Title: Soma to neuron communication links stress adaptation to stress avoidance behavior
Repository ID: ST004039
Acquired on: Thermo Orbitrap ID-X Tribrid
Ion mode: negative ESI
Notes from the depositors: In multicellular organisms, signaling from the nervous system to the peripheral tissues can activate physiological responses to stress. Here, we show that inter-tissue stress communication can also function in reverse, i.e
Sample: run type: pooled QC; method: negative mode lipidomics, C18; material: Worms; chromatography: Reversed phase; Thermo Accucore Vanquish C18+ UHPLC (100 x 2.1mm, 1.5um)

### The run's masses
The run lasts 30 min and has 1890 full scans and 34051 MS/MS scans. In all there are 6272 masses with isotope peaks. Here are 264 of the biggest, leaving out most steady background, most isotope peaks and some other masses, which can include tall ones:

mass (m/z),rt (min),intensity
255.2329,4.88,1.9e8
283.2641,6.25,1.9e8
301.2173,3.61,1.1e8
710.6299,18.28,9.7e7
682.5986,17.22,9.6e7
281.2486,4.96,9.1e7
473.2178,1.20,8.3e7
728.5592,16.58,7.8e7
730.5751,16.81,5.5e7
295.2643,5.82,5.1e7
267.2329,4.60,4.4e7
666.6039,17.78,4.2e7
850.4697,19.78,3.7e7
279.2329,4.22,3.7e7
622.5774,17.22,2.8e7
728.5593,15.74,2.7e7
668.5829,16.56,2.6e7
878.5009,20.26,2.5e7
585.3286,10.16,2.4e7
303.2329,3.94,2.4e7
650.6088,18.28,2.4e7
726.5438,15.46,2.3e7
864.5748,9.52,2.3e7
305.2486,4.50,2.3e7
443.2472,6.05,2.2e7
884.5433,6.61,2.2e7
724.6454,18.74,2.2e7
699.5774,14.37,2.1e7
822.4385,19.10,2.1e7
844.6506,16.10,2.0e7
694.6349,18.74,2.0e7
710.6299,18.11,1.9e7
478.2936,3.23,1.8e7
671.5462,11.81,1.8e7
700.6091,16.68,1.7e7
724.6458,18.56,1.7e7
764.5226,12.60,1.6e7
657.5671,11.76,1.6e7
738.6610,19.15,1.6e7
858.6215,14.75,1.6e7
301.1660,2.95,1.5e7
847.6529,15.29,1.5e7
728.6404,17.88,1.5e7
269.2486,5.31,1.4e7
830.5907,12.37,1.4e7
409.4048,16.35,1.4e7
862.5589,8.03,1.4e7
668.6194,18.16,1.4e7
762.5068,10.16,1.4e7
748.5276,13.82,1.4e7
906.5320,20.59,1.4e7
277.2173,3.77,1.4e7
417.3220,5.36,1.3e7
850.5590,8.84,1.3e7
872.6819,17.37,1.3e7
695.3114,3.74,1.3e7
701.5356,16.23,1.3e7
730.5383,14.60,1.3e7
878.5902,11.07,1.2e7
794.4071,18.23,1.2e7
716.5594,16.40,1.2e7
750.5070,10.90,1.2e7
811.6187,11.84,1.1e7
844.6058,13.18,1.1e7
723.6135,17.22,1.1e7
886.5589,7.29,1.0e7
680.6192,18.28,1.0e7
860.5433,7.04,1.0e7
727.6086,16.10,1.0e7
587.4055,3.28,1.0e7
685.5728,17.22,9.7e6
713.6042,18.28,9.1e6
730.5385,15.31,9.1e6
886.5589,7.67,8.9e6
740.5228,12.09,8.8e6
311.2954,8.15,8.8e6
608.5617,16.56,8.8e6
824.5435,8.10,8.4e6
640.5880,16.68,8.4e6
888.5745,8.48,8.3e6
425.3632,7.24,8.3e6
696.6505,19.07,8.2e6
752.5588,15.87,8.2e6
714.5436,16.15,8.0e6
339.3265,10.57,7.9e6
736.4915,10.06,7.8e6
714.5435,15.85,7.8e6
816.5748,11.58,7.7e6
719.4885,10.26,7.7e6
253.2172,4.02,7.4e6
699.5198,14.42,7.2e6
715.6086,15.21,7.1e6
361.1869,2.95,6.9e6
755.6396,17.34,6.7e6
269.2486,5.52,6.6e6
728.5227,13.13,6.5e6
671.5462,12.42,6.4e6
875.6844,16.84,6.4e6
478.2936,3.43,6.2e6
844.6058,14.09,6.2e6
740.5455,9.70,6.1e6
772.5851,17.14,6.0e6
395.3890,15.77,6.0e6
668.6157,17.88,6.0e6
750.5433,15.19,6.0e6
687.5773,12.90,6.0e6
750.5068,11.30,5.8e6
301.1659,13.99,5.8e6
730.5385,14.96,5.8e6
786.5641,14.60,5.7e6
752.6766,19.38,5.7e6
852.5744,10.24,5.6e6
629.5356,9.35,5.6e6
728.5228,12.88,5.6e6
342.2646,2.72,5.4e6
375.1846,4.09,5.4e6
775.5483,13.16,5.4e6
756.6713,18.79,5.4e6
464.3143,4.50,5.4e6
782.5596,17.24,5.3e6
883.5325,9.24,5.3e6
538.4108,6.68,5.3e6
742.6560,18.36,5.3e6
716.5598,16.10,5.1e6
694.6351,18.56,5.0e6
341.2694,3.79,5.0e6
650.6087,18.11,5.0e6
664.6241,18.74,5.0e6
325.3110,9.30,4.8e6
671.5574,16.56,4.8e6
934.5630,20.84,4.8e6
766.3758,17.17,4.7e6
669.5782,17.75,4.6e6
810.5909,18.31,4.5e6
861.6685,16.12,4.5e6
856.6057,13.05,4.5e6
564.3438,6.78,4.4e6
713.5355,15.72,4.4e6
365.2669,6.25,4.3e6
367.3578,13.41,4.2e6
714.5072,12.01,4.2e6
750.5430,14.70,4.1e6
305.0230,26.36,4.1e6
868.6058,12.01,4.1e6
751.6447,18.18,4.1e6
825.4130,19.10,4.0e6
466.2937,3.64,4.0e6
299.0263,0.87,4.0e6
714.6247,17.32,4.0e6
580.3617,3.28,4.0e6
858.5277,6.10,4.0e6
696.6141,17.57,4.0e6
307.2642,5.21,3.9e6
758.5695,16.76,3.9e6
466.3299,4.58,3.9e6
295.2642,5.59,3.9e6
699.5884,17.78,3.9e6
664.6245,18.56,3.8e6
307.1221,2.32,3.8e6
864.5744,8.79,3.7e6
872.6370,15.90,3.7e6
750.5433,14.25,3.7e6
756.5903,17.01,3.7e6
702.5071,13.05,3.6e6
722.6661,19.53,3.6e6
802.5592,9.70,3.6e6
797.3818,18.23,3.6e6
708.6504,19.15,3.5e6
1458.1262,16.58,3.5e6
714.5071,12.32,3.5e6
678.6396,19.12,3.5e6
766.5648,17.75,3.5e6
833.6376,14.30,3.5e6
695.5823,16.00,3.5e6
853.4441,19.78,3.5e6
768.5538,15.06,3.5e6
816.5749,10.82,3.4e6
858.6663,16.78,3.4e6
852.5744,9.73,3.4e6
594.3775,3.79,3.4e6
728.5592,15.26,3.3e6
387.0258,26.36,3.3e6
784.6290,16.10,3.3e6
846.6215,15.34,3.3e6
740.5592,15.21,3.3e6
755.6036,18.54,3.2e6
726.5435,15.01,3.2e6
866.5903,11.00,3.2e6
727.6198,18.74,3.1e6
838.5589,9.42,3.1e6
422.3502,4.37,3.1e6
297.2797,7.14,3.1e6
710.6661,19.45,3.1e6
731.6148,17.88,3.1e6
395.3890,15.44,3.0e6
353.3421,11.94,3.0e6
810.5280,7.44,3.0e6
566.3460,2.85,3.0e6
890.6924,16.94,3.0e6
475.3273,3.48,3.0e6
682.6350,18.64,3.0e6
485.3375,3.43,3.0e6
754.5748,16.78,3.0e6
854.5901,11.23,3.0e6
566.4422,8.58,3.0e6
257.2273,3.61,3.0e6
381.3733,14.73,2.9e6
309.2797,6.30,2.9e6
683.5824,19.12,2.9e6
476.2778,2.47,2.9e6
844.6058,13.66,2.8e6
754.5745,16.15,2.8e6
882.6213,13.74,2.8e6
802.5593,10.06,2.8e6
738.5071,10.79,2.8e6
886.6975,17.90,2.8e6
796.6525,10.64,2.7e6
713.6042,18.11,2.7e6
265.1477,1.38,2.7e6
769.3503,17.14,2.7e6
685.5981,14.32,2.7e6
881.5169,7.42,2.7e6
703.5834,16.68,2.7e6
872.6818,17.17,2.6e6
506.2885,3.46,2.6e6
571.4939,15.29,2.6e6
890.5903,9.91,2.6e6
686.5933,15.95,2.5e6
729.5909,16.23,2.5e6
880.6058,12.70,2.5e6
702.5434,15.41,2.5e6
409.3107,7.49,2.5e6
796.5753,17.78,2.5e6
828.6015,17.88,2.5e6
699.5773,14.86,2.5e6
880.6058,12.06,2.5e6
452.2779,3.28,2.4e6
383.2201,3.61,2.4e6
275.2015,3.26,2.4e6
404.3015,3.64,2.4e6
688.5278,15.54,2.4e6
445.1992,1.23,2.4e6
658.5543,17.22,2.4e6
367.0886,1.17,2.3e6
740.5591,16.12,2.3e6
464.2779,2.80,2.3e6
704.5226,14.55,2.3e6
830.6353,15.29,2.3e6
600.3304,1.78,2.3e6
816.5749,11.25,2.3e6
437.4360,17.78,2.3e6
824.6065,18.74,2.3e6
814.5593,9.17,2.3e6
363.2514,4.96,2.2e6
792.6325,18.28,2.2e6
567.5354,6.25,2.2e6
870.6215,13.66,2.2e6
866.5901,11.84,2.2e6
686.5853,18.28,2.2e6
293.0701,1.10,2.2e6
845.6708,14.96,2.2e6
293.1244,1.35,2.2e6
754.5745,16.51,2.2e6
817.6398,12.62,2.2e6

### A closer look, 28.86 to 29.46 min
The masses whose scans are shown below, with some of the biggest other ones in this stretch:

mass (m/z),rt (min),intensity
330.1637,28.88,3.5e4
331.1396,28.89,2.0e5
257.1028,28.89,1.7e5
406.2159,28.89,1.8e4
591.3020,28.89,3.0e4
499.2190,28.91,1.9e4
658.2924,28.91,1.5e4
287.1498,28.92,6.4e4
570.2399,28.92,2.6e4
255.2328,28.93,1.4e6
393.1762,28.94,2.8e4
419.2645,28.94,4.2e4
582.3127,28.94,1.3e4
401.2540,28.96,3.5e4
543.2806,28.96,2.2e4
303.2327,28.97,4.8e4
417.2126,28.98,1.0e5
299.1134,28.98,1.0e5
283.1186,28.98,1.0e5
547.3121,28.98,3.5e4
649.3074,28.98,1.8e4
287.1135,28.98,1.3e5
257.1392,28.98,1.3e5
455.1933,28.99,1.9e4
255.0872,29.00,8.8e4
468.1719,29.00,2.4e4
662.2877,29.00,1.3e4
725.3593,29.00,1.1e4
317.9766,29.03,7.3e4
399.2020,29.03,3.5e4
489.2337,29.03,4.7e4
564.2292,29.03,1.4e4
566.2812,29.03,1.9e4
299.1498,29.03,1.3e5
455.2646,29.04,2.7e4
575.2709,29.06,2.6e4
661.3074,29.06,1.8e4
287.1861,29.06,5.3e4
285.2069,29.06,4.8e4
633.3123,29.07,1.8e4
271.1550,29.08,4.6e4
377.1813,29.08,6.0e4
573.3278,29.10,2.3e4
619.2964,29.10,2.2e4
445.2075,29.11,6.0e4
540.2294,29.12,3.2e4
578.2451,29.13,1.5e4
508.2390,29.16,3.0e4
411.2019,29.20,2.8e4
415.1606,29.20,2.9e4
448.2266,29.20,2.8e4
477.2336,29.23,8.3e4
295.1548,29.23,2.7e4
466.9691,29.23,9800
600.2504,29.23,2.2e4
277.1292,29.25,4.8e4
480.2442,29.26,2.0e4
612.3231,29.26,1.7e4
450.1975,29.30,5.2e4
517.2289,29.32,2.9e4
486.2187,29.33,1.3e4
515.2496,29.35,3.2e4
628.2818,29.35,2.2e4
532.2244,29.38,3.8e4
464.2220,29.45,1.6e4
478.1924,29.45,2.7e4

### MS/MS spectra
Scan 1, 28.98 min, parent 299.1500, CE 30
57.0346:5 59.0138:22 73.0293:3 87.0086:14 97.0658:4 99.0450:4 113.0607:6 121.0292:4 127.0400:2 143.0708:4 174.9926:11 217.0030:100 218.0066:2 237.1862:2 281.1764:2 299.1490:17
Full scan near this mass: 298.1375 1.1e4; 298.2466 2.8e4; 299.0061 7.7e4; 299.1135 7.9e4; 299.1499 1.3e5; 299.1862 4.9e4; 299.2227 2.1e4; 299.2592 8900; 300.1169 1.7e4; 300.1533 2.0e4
Tentative composition C15H23O6-. Another ion of the same compound would help confirm this. Some main peaks are unassigned, so the spectrum may be mixed. The spectrum may be mixed.

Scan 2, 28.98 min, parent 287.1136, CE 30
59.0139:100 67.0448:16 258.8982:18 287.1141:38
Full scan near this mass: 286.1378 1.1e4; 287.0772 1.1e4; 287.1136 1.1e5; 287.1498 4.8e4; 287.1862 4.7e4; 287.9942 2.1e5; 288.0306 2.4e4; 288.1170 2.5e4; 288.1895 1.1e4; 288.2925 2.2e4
Composition C13H19O7-; not identified further. This scan alone may not settle the call. The spectrum may be mixed.
Peak formulas, by exact mass: 59.0139 = C2H3O2-; 287.1141 = precursor

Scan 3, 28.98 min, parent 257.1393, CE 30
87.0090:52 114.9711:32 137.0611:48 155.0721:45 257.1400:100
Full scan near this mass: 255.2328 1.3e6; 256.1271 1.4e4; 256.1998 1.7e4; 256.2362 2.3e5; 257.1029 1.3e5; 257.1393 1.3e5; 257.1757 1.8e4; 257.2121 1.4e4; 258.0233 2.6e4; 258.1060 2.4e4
Tentative composition C13H21O5-. The spectrum may be mixed.
Peak formulas, by exact mass: 87.0090 = C3H3O3-; 137.0611 = C8H9O2-; 155.0721 = C8H11O3-; 257.1400 = precursor

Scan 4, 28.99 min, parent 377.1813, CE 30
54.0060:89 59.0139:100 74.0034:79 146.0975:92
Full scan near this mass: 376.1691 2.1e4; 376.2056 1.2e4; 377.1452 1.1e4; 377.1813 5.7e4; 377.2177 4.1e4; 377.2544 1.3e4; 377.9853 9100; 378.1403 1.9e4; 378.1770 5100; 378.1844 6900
Tentative composition C17H29O9-. Some main peaks are unassigned, so the spectrum may be mixed. The spectrum may be mixed.

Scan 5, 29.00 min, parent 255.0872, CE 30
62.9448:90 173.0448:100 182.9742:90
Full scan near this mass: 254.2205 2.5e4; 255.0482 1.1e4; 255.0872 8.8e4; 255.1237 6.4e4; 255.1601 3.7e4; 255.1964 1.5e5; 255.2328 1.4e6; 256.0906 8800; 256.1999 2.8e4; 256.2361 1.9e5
Tentative composition C12H15O6-. The spectrum may be mixed.

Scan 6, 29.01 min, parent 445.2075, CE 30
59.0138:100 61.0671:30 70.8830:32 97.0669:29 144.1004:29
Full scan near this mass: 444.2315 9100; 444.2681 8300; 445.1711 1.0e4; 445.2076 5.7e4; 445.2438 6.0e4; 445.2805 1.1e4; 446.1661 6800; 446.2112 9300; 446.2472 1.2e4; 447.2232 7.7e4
Tentative composition C21H33O10-. This scan alone may not settle the call. The spectrum may be mixed.

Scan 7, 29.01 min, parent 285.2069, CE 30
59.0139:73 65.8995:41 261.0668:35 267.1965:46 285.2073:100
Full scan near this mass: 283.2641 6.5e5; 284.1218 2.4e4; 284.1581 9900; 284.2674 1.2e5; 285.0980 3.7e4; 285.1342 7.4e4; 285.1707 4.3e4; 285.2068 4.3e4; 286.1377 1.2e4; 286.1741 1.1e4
C16H29O4-; most likely C16H30O4 as [M-H]-. No structure assigned. The spectrum may be mixed.
Peak formulas, by exact mass: 59.0139 = C2H3O2-; 267.1965 = C16H27O3- loss of H2O; 285.2073 = precursor

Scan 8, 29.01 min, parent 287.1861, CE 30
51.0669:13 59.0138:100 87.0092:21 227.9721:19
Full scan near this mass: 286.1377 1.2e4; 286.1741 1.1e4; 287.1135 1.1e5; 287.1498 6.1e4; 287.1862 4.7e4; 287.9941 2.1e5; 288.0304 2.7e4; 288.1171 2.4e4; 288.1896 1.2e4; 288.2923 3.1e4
Composition C15H27O5-; not identified further. This scan alone may not settle the call. The spectrum may be mixed.
Peak formulas, by exact mass: 59.0138 = C2H3O2-; 87.0092 = C3H3O3-

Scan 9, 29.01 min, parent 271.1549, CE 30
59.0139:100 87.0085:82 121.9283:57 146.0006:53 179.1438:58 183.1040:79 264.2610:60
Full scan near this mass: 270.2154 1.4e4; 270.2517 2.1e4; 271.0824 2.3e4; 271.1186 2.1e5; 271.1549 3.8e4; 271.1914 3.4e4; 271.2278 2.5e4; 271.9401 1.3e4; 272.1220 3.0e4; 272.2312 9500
Tentative composition C14H23O5-. The spectrum may be mixed.

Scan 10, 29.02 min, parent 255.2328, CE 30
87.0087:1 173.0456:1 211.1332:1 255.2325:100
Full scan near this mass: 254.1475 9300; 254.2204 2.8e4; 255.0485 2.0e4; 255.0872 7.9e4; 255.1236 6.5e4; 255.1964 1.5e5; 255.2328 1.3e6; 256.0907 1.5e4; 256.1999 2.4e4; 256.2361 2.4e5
Tentative composition C16H31O2-. This scan alone may not settle the call.

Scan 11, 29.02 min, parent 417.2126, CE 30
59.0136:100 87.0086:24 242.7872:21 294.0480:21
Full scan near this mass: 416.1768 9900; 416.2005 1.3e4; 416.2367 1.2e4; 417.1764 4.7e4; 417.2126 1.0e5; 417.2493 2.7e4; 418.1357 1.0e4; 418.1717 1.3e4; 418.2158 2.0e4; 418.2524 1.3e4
Tentative composition C20H33O9-.
Peak formulas, by exact mass: 59.0136 = C2H3O2-; 87.0086 = C3H3O3-

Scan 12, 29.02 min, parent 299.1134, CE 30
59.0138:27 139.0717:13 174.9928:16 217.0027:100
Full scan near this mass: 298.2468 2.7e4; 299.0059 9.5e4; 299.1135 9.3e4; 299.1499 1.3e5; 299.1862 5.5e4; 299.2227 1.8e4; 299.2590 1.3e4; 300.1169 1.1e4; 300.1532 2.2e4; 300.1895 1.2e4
Tentative composition C14H19O7-. Another ion of the same compound would help confirm this. Some main peaks are unassigned, so the spectrum may be mixed. The spectrum may be mixed.

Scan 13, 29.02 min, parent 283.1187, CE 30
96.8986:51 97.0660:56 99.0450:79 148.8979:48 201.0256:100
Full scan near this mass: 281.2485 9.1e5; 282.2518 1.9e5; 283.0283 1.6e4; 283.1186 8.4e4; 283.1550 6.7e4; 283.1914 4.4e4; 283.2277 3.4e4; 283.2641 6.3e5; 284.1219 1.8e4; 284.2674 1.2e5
Tentative composition C14H19O6-. This scan alone may not settle the call. The spectrum may be mixed.

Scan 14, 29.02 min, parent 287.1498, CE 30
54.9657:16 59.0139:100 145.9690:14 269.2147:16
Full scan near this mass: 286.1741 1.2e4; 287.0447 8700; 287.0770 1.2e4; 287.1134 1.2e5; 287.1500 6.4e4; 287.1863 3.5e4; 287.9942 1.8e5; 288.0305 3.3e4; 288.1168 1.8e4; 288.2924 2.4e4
Tentative composition C14H23O6-. The spectrum may be mixed.
Peak formulas, by exact mass: 59.0139 = C2H3O2-

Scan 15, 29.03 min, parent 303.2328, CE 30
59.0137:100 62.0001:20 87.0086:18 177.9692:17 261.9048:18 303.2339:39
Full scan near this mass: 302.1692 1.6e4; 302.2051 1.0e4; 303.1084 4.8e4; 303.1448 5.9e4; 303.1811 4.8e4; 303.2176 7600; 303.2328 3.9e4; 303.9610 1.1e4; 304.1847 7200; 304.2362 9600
Tentative composition C20H31O2-. This scan alone may not settle the call. The spectrum may be mixed.
Peak formulas, by exact mass: 59.0137 = C2H3O2-; 303.2339 = precursor

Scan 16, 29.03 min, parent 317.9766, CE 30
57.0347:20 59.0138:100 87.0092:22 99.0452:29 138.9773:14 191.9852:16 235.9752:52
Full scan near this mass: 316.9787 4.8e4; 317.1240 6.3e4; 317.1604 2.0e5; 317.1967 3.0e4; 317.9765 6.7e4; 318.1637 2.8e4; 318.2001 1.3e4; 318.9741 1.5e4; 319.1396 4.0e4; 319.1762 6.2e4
Reads as salt cluster ion (C6H11NO8PNaK-). This scan alone may not settle the call. The spectrum may be mixed.

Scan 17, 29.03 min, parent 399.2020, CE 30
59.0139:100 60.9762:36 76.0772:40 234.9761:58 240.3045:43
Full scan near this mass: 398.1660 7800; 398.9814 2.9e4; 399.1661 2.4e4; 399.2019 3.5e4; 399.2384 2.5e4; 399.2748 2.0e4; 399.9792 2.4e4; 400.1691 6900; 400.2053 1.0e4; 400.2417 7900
Tentative composition C20H31O8-. Some main peaks are unassigned, so the spectrum may be mixed. The spectrum may be mixed.

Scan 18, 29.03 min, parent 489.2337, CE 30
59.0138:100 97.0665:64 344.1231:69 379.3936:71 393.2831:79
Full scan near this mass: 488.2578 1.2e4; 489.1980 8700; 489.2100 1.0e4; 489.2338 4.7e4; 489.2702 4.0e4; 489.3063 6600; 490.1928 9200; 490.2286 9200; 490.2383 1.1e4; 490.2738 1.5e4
Tentative composition C23H37O11-. This scan alone may not settle the call. Some main peaks are unassigned, so the spectrum may be mixed. The spectrum may be mixed.

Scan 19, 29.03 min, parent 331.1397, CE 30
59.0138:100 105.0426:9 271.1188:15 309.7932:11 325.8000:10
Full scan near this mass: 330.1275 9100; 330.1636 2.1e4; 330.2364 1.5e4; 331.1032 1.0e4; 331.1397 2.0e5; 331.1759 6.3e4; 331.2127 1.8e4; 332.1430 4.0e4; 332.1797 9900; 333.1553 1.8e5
Tentative composition C15H23O8-.
Peak formulas, by exact mass: 59.0138 = C2H3O2-; 271.1188 = C13H19O6- loss of C2H4O2

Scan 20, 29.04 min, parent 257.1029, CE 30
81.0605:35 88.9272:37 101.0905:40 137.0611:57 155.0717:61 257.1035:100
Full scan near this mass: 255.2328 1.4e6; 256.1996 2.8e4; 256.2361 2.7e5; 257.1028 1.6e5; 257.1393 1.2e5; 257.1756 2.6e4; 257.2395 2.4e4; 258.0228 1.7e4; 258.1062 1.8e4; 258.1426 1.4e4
Tentative composition C12H17O6-. The spectrum may be mixed.
Peak formulas, by exact mass: 137.0611 = C8H9O2-; 155.0717 = C8H11O3-; 257.1035 = precursor

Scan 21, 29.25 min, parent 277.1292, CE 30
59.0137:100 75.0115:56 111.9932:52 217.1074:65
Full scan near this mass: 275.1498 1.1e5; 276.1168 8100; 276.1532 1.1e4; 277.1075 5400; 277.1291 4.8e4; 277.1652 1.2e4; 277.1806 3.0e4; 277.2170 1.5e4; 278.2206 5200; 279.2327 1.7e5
Composition C12H21O7-; not identified further.
Peak formulas, by exact mass: 59.0137 = C2H3O2-; 217.1074 = C10H17O5- loss of C2H4O2

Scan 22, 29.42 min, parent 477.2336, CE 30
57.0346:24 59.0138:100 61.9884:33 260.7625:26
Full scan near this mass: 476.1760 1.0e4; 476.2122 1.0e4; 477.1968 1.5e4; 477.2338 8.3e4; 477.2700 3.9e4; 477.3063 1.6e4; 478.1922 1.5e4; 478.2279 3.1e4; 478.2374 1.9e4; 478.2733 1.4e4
Tentative composition C22H37O11-. This scan alone may not settle the call.
Peak formulas, by exact mass: 57.0346 = C3H5O-; 59.0138 = C2H3O2-

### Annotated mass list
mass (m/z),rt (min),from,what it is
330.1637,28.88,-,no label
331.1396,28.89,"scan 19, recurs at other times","tentatively C15H23O8- (perhaps background, or a peak's tail)"
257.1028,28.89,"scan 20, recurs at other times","tentatively C12H17O6- (the spectrum may be mixed) (perhaps background, or a peak's tail)"
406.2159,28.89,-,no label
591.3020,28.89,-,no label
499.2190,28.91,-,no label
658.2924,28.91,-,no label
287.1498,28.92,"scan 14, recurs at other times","tentatively C14H23O6- (the spectrum may be mixed) (perhaps background, or a peak's tail)"
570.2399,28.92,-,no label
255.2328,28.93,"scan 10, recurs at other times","tentatively C16H31O2- (perhaps background, or a peak's tail)"
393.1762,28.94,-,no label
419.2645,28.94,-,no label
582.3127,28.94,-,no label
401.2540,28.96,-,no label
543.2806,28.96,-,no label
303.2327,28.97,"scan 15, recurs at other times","tentatively C20H31O2- (the spectrum may be mixed) (perhaps background, or a peak's tail)"
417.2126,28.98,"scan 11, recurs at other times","tentatively C20H33O9- (perhaps background, or a peak's tail)"
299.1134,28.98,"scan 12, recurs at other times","tentatively C14H19O7- (the spectrum may be mixed) (perhaps background, or a peak's tail)"
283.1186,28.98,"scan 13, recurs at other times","tentatively C14H19O6- (the spectrum may be mixed) (perhaps background, or a peak's tail)"
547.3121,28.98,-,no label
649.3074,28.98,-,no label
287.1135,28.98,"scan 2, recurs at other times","probably C13H19O7- (the spectrum may be mixed) (perhaps background, or a peak's tail)"
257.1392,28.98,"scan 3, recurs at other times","tentatively C13H21O5- (the spectrum may be mixed) (perhaps background, or a peak's tail)"
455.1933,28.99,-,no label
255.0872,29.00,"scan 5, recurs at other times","tentatively C12H15O6- (the spectrum may be mixed) (perhaps background, or a peak's tail)"
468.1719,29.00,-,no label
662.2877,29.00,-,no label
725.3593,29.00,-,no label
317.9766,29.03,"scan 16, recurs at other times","probably a salt cluster ion (perhaps background, or a peak's tail)"
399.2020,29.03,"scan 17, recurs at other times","tentatively C20H31O8- (the spectrum may be mixed) (perhaps background, or a peak's tail)"
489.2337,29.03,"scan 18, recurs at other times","tentatively C23H37O11- (the spectrum may be mixed) (perhaps background, or a peak's tail)"
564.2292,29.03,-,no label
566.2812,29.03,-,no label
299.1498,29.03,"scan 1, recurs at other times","tentatively C15H23O6- (the spectrum may be mixed) (perhaps background, or a peak's tail)"
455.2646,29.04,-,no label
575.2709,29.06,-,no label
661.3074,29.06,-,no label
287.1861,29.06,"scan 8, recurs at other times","probably C15H27O5- (the spectrum may be mixed) (perhaps background, or a peak's tail)"
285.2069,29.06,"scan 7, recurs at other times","probably C16H30O4 [M-H]- (the spectrum may be mixed) (perhaps background, or a peak's tail)"
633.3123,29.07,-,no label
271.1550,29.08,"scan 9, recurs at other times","tentatively C14H23O5- (the spectrum may be mixed) (perhaps background, or a peak's tail)"
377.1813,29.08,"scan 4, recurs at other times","tentatively C17H29O9- (the spectrum may be mixed) (perhaps background, or a peak's tail)"
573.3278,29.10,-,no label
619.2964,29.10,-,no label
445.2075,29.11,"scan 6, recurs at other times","tentatively C21H33O10- (the spectrum may be mixed) (perhaps background, or a peak's tail)"
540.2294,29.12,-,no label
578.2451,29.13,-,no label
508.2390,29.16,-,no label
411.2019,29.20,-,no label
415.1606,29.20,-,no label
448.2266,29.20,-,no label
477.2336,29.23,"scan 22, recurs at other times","tentatively C22H37O11- (perhaps background, or a peak's tail)"
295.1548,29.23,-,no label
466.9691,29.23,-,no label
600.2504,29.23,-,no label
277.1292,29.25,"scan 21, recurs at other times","C12H21O7- (perhaps background, or a peak's tail)"
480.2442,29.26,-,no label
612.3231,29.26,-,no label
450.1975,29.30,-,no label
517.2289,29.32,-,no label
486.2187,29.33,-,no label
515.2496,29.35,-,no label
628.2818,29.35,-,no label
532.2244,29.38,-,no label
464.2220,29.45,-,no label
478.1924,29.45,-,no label